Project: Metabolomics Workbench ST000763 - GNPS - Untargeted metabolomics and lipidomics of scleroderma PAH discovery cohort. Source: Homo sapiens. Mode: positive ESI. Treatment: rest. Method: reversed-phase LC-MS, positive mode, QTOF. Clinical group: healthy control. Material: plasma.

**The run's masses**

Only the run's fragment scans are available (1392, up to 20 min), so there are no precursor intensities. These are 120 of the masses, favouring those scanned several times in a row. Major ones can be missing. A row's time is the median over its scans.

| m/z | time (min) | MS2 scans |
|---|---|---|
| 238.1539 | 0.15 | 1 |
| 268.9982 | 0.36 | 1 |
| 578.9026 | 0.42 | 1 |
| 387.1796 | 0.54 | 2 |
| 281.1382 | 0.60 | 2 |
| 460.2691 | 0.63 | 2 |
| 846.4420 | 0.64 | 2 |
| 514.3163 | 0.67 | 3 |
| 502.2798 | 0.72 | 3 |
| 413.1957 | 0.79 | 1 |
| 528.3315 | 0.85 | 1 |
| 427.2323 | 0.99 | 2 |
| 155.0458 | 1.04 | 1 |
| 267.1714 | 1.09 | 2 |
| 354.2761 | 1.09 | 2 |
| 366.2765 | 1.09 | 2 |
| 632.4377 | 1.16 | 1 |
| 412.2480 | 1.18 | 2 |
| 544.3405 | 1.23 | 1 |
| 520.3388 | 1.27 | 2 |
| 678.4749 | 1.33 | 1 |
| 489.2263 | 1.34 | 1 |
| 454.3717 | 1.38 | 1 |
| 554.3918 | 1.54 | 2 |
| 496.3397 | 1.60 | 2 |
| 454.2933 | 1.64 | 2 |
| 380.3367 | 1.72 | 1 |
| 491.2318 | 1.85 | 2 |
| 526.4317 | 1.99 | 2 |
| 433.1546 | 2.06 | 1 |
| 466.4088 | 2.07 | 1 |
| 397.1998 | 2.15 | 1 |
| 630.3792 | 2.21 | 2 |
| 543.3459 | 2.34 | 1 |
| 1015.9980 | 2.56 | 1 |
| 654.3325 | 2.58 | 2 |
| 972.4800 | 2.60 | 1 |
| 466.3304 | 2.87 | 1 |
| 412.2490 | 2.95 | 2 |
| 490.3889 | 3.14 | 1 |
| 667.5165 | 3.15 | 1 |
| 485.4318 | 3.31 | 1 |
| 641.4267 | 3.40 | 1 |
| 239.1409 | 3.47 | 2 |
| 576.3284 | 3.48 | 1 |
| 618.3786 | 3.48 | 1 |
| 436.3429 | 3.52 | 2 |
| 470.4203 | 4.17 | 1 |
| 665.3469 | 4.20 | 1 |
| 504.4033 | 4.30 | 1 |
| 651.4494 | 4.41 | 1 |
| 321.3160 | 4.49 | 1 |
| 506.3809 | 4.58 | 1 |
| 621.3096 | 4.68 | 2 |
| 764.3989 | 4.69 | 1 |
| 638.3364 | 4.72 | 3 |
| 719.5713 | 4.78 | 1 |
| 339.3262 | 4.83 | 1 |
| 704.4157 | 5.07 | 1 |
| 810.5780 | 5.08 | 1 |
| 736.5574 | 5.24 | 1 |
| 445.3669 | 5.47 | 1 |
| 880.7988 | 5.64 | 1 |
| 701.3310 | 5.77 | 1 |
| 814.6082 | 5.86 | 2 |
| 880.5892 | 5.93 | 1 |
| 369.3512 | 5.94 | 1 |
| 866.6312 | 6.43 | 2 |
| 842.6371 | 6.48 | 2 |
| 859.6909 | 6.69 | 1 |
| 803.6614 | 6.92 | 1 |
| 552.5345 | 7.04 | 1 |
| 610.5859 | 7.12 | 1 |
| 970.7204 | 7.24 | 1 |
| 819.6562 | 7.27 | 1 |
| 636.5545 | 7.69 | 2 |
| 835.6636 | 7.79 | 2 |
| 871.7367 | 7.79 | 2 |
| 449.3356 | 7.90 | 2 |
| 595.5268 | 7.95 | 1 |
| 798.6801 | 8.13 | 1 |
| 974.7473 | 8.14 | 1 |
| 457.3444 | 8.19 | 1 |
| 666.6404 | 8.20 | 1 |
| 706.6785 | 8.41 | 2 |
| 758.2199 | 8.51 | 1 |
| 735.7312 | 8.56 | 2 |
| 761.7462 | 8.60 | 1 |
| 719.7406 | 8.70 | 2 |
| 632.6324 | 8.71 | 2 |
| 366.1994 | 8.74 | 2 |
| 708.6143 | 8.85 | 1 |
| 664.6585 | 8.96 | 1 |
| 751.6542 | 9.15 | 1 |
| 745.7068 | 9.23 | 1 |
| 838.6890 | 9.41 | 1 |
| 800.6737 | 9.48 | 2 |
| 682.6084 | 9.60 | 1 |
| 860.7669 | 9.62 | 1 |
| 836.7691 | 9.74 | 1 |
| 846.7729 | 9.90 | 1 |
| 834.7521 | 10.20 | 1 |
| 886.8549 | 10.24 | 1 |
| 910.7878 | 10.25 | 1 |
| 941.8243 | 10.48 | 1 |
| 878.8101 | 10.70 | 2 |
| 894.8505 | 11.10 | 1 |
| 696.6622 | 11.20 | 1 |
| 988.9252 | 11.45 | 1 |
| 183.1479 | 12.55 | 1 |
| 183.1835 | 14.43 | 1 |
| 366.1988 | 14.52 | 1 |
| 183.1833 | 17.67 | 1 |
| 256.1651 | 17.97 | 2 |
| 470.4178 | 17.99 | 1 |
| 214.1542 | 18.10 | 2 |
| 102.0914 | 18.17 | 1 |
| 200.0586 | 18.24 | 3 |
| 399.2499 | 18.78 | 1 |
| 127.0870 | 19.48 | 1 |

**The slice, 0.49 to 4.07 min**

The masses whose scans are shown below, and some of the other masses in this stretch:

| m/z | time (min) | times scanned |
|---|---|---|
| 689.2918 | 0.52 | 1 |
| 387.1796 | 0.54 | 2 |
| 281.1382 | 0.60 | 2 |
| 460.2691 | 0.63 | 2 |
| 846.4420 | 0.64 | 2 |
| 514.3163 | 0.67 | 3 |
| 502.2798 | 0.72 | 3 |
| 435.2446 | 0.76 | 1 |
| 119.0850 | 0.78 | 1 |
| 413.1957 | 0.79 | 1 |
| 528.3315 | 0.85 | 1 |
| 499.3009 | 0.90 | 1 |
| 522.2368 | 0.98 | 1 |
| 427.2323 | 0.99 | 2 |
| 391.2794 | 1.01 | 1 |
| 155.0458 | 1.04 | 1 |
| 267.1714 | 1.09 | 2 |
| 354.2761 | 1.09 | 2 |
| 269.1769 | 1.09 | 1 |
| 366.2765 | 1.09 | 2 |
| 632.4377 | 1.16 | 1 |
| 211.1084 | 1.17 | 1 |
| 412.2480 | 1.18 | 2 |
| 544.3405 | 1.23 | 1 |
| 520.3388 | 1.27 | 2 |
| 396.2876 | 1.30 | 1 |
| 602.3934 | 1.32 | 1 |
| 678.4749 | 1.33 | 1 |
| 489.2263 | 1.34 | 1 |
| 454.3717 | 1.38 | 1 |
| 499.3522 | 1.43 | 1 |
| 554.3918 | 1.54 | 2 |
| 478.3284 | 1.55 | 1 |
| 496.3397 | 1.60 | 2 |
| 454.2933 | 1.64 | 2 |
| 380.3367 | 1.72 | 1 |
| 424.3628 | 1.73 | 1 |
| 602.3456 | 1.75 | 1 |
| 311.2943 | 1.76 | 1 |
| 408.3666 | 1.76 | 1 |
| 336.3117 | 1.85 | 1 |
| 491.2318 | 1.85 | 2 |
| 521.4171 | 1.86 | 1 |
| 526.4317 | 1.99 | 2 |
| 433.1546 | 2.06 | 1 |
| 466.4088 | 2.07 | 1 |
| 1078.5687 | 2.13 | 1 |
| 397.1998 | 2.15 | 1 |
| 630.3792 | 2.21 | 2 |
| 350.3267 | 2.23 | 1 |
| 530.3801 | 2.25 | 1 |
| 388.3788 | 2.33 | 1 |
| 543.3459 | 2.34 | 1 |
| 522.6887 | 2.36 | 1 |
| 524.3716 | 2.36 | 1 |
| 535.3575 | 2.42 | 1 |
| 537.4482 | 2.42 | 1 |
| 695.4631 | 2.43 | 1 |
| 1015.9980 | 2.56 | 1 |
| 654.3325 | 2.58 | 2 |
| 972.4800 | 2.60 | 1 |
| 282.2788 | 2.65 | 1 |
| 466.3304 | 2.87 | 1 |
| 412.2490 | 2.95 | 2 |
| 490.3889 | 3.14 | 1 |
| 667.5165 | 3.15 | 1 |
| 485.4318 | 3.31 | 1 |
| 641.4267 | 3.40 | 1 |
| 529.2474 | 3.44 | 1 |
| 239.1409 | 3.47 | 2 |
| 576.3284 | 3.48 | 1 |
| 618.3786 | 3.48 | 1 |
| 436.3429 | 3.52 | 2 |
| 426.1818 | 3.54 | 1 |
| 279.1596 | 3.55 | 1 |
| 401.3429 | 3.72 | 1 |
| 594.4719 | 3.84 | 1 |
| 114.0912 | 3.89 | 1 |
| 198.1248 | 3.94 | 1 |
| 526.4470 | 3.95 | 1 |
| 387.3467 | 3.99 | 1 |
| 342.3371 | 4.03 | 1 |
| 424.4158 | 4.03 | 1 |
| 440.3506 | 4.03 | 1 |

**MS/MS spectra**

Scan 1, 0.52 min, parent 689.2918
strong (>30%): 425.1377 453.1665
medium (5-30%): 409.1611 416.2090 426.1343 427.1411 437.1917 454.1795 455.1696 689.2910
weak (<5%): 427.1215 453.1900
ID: Candidate ion formulas, none certain: C37H46NaO11+, score 0.13. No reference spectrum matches.

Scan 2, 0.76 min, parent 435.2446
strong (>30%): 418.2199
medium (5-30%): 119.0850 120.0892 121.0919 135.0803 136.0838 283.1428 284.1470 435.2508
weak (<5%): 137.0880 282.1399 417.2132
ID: Neutral losses: NH3 to 418.2199. Candidate ion formulas, none certain: C21H36N2NaO6+, score 0.35. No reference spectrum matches.

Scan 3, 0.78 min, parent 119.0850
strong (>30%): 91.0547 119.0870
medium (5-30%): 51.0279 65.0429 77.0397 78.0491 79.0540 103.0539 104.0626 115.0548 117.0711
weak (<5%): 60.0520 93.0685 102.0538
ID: Ion formula C9H11+; adduct and structure open. Estimated probability 1.00. Likely class: Benzene and substituted derivatives.
Peak formulas, by exact mass:
- m/z 77.0397 C6H5+ (C3H6 lost)
- m/z 79.0540 C6H7+ (C3H4 lost)
- m/z 91.0547 C7H7+ (C2H4 lost)
- m/z 103.0539 C8H7+ (CH4 lost)
- m/z 104.0626 C8H8+•
- m/z 119.0870 C9H11+ (precursor)

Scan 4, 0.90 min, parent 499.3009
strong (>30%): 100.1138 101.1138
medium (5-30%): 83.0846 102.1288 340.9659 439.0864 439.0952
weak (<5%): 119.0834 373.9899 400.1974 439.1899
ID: Fragments with one fitting formula: 102.1288 C6H16N+, 83.0846 C6H11+. Formula: undetermined. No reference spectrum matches.

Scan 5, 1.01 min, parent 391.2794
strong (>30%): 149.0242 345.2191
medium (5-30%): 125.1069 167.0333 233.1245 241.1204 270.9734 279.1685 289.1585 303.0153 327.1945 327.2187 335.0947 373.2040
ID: Fragments with one fitting formula: 125.1069 C7H13N2+. Formula: undetermined. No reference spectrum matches.

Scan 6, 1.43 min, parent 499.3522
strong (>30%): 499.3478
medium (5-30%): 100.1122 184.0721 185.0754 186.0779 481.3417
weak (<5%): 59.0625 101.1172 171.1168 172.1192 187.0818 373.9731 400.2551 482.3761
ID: Neutral losses: H2O to 481.3417. Fragments with one fitting formula: 171.1168 C13H15+, 100.1122 C6H14N+. Formula: undetermined. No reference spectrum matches.

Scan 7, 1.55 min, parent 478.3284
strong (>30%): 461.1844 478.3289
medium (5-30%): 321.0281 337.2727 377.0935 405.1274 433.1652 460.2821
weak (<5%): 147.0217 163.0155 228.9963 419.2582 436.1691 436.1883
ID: Ion formula C24H49NO6P+; adduct and structure open. Another ion of the same compound would help confirm this.

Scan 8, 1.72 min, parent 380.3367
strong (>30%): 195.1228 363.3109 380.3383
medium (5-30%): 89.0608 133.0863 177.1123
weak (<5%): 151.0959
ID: [M+NH4]+ of C20H42O5; probably 3,6,9,12-Tetraoxatetracosan-1-ol, CCCCCCCCCCCCOCCOCCOCCOCCO or a near isomer. Estimated probability 0.79. Likely class: Organooxygen compounds.
Peak formulas, by exact mass:
- m/z 151.0959 C6H15O4+
- m/z 195.1228 C8H19O5+ (C12H27N lost)
- m/z 363.3109 C20H43O5+ (NH3 lost)
- m/z 380.3383 C20H46NO5+ (precursor)

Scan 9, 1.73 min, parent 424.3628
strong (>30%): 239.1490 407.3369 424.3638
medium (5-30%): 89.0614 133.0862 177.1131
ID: [M+NH4]+ of C22H46O6; probably Laureth-5, CCCCCCCCCCCCOCCOCCOCCOCCOCCO or a near isomer. Estimated probability 0.78. Likely class: Organooxygen compounds.
Peak formulas, by exact mass:
- m/z 239.1490 C10H23O6+ (C12H27N lost)
- m/z 407.3369 C22H47O6+ (NH3 lost)
- m/z 424.3638 C22H50NO6+ (precursor)

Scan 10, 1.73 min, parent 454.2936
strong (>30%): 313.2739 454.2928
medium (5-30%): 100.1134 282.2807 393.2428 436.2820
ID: Tentatively the lipid LPE 16:0 (C21H44NO7P, [M+H]+). Estimated probability 0.60.
Peak formulas, by exact mass:
- m/z 282.2807 C18H36NO+ (C3H9O6P lost)
- m/z 313.2739 C19H37O3+ (C2H8NO4P lost)
- m/z 393.2428 C19H38O6P+ (C2H7NO lost)
- m/z 436.2820 C21H43NO6P+ (H2O lost)
- m/z 454.2928 C21H45NO7P+ (precursor)

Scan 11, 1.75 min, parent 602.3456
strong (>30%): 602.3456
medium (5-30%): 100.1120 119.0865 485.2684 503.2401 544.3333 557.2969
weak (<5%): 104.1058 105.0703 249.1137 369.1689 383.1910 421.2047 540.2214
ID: Fragments with one fitting formula: 119.0865 C9H11+, 105.0703 C8H9+, 104.1058 C5H14NO+, 100.1120 C6H14N+. Formula: undetermined. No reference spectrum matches.

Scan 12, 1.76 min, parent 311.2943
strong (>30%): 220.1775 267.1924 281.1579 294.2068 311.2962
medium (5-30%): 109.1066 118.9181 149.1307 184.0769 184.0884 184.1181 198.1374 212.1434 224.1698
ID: Best ion formula, uncertain: C20H39O2+. This scan alone may not settle the call. Some main peaks are unassigned, so the spectrum may be mixed.

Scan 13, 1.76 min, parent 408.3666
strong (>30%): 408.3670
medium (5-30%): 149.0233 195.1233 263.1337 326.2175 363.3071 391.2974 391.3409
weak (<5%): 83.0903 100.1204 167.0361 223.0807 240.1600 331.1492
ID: Ion formula C22H50NO5+; adduct and structure open. This scan alone may not settle the call.

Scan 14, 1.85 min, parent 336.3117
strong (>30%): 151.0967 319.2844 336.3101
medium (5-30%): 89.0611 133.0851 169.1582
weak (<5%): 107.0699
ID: [M+NH4]+ of C18H38O4; probably Triethylene Glycol Monododecyl Ether, CCCCCCCCCCCCOCCOCCOCCO or a near isomer. Estimated probability 0.80. Likely class: Organooxygen compounds.
Peak formulas, by exact mass:
- m/z 151.0967 C6H15O4+ (C12H27N lost)
- m/z 169.1582 C11H21O+
- m/z 319.2844 C18H39O4+ (NH3 lost)
- m/z 336.3101 C18H42NO4+ (precursor)

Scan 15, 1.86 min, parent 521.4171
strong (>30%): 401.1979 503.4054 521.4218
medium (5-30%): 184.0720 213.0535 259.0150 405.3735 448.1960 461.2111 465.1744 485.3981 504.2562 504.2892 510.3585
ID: Best ion formula, uncertain: C32H57O5+. This scan alone may not settle the call.

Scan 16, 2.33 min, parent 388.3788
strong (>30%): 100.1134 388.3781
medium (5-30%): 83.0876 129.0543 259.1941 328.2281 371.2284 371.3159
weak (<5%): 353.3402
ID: Best ion formula, uncertain: C23H50NO3+. Estimated probability 0.64.
Peak formulas, by exact mass:
- m/z 100.1134 C6H14N+
- m/z 353.3402 C23H45O2+ (H2O + NH3 lost)
- m/z 388.3781 C23H50NO3+ (precursor)

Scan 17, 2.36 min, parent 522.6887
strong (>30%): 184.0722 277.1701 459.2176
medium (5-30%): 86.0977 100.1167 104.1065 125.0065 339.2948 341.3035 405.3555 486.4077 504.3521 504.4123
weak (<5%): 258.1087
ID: Fragments with one fitting formula: 104.1065 C5H14NO+, 86.0977 C5H12N+. Commonly read as 104.1065 (choline), though other structures fit. Formula: undetermined. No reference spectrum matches.

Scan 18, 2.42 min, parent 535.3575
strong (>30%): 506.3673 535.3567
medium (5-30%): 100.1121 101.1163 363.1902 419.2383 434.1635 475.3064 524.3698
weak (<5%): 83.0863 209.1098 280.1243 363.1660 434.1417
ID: Fragments with one fitting formula: 100.1121 C6H14N+, 83.0863 C6H11+. Formula: undetermined. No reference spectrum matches.

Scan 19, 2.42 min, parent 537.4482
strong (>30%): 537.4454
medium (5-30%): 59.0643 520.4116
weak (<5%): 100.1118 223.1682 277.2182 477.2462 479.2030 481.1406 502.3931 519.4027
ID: Best ion formula, uncertain: C28H61N2O7+. Another ion of the same compound would help confirm this.

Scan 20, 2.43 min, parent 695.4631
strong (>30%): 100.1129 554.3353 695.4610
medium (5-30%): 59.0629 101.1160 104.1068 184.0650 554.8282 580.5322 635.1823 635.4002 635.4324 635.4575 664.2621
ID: Fragments with one fitting formula: 104.1068 C5H14NO+, 100.1129 C6H14N+. Formula: undetermined. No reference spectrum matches.

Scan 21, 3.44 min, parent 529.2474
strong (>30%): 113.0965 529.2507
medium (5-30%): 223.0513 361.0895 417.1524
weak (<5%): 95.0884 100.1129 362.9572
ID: Best formula C32H33FN2O4 as [M+H]+; not identified further.
Peak formulas, by exact mass:
- m/z 113.0965 C7H13O+
- m/z 361.0895 C22H14FO4+ (C10H20N2 lost)
- m/z 529.2507 C32H34FN2O4+ (precursor)

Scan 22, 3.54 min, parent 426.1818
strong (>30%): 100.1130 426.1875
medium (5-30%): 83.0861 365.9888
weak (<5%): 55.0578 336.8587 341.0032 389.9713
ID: Fragments with one fitting formula: 100.1130 C6H14N+, 83.0861 C6H11+. Candidate ion formulas, none certain: C24H29NO4P+, score 0.08. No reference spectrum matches.

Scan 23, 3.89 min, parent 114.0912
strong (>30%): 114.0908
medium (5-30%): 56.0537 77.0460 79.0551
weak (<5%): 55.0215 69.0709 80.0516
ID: Ion formula C6H12NO+; adduct and structure open. Estimated probability 1.00.
Peak formulas, by exact mass:
- m/z 69.0709 C5H9+ (CH3NO lost)
- m/z 79.0551 C6H7+ (H2O + NH3 lost)
- m/z 114.0908 C6H12NO+ (precursor)

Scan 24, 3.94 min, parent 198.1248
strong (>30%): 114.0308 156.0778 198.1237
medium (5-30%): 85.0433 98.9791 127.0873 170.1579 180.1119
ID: Best ion formula, uncertain: C9H16N3O2+. The call may need more than this one scan. Estimated probability 0.57.
Peak formulas, by exact mass:
- m/z 114.0308 C3H4N3O2+ (C6H12 lost)
- m/z 127.0873 C6H11N2O+ (C3H5NO lost)
- m/z 156.0778 C6H10N3O2+ (C3H6 lost)
- m/z 180.1119 C9H14N3O+ (H2O lost)
- m/z 198.1237 C9H16N3O2+ (precursor)

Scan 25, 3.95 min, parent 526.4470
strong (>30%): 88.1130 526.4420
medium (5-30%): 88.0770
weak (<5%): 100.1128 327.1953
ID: Fragments with one fitting formula: 100.1128 C6H14N+, 88.1130 C5H14N+. Candidate ion formulas, none certain: C31H60NO5+, score 0.48. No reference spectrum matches.

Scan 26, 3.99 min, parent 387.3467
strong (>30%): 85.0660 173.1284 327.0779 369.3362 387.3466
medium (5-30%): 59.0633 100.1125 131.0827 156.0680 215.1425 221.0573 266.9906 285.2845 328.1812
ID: Tentatively the lipid MG 20:0 (C23H46O4, [M+H]+).

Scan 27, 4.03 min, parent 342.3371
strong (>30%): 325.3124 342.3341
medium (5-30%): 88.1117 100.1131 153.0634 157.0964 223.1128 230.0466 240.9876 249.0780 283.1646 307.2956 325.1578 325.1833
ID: Best ion formula, uncertain: C21H44NO2+. Estimated probability 0.83.
Peak formulas, by exact mass:
- m/z 88.1117 C5H14N+
- m/z 100.1131 C6H14N+
- m/z 325.3124 C21H41O2+ (NH3 lost)
- m/z 342.3341 C21H44NO2+ (precursor)

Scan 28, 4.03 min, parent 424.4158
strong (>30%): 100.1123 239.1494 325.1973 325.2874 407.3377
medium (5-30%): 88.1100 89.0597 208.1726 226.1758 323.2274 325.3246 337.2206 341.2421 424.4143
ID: Fragments with one fitting formula: 100.1123 C6H14N+, 89.0597 C4H9O2+. Commonly read as 89.0597 (polyethylene glycol unit), though other structures fit. Formula: undetermined. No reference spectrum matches.

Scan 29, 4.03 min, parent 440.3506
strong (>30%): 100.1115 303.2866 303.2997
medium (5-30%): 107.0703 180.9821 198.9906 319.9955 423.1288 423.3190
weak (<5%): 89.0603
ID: Fragments with one fitting formula: 107.0703 C4H11O3+, 100.1115 C6H14N+. Formula: undetermined. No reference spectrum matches.

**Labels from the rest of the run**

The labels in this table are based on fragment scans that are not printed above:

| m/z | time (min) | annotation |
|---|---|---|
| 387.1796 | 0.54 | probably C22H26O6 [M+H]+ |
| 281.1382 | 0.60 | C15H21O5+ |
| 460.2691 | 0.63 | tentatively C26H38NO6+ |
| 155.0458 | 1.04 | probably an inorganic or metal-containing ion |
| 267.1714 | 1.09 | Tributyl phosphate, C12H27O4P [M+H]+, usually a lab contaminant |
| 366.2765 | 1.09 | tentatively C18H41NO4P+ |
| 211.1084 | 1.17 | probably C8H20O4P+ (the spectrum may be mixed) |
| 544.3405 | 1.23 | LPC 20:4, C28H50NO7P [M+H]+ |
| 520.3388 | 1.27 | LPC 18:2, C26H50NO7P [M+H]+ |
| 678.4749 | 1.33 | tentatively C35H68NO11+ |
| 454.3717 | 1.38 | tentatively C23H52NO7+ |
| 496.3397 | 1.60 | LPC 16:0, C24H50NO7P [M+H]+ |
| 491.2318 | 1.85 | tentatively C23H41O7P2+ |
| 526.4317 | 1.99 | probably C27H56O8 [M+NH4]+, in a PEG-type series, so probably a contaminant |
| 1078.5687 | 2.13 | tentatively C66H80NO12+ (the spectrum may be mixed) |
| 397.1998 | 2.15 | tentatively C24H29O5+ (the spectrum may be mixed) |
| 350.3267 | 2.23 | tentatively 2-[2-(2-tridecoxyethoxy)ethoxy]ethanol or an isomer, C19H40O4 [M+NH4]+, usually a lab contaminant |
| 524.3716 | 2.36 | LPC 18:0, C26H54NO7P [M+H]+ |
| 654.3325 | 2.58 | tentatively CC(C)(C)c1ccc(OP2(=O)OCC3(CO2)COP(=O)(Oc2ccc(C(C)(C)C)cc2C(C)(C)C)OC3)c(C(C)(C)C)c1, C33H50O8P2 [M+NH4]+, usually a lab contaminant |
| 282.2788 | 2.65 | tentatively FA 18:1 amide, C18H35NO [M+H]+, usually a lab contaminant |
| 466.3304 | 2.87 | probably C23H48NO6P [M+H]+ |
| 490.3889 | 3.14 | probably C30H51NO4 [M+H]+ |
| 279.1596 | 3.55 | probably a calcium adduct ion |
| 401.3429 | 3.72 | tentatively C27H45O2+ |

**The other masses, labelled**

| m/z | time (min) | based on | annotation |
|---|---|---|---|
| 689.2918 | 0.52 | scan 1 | unassigned |
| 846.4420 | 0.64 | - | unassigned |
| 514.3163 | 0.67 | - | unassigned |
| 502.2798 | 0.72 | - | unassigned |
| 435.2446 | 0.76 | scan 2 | unassigned |
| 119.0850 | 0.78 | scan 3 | C9H11+ |
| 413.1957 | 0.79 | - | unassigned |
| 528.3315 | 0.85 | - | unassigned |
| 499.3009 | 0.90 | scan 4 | unassigned |
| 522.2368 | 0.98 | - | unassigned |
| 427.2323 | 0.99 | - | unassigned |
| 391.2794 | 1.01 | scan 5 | unassigned |
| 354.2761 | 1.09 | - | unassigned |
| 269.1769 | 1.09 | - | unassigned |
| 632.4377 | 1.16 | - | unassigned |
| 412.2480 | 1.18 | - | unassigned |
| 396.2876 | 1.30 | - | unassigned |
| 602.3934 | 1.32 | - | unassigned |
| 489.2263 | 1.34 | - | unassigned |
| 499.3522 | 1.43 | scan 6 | unassigned |
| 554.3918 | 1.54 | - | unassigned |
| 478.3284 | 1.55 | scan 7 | probably C24H49NO6P+ |
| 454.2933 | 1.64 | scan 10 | tentatively LPE 16:0, C21H44NO7P [M+H]+ |
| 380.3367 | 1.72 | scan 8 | likely 3,6,9,12-Tetraoxatetracosan-1-ol or an isomer, C20H42O5 [M+NH4]+, usually a lab contaminant |
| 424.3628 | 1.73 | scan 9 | likely Laureth-5 or an isomer, C22H46O6 [M+NH4]+, usually a lab contaminant |
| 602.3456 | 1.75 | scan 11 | unassigned |
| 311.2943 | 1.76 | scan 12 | tentatively C20H39O2+ (the spectrum may be mixed) |
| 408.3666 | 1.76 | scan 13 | probably C22H50NO5+ |
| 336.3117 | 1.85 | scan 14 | likely Triethylene Glycol Monododecyl Ether or an isomer, C18H38O4 [M+NH4]+, usually a lab contaminant |
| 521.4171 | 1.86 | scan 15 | tentatively C32H57O5+ |
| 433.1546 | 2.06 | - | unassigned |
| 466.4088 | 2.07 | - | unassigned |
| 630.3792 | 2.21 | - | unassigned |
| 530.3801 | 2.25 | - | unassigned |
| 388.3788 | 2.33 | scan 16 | tentatively C23H50NO3+ |
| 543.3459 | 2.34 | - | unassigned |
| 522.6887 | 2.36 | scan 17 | unassigned |
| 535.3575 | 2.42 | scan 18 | unassigned |
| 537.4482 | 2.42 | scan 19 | tentatively C28H61N2O7+ |
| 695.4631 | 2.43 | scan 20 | unassigned |
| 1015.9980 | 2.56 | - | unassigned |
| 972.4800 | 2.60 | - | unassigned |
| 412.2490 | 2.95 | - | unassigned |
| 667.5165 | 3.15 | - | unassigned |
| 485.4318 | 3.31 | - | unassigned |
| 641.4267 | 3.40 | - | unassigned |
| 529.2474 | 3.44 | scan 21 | probably C32H33FN2O4 [M+H]+ |
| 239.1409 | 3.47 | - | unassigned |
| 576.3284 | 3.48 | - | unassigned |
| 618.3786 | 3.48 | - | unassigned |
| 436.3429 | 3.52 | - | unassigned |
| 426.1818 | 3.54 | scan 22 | unassigned |
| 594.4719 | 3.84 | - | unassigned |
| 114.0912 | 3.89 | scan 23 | C6H12NO+ |
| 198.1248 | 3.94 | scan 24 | tentatively C9H16N3O2+ |
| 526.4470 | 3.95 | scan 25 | unassigned |
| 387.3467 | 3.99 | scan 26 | tentatively MG 20:0, C23H46O4 [M+H]+ |
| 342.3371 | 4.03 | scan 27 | tentatively C21H44NO2+ |
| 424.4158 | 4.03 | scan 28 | unassigned |
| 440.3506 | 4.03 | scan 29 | unassigned |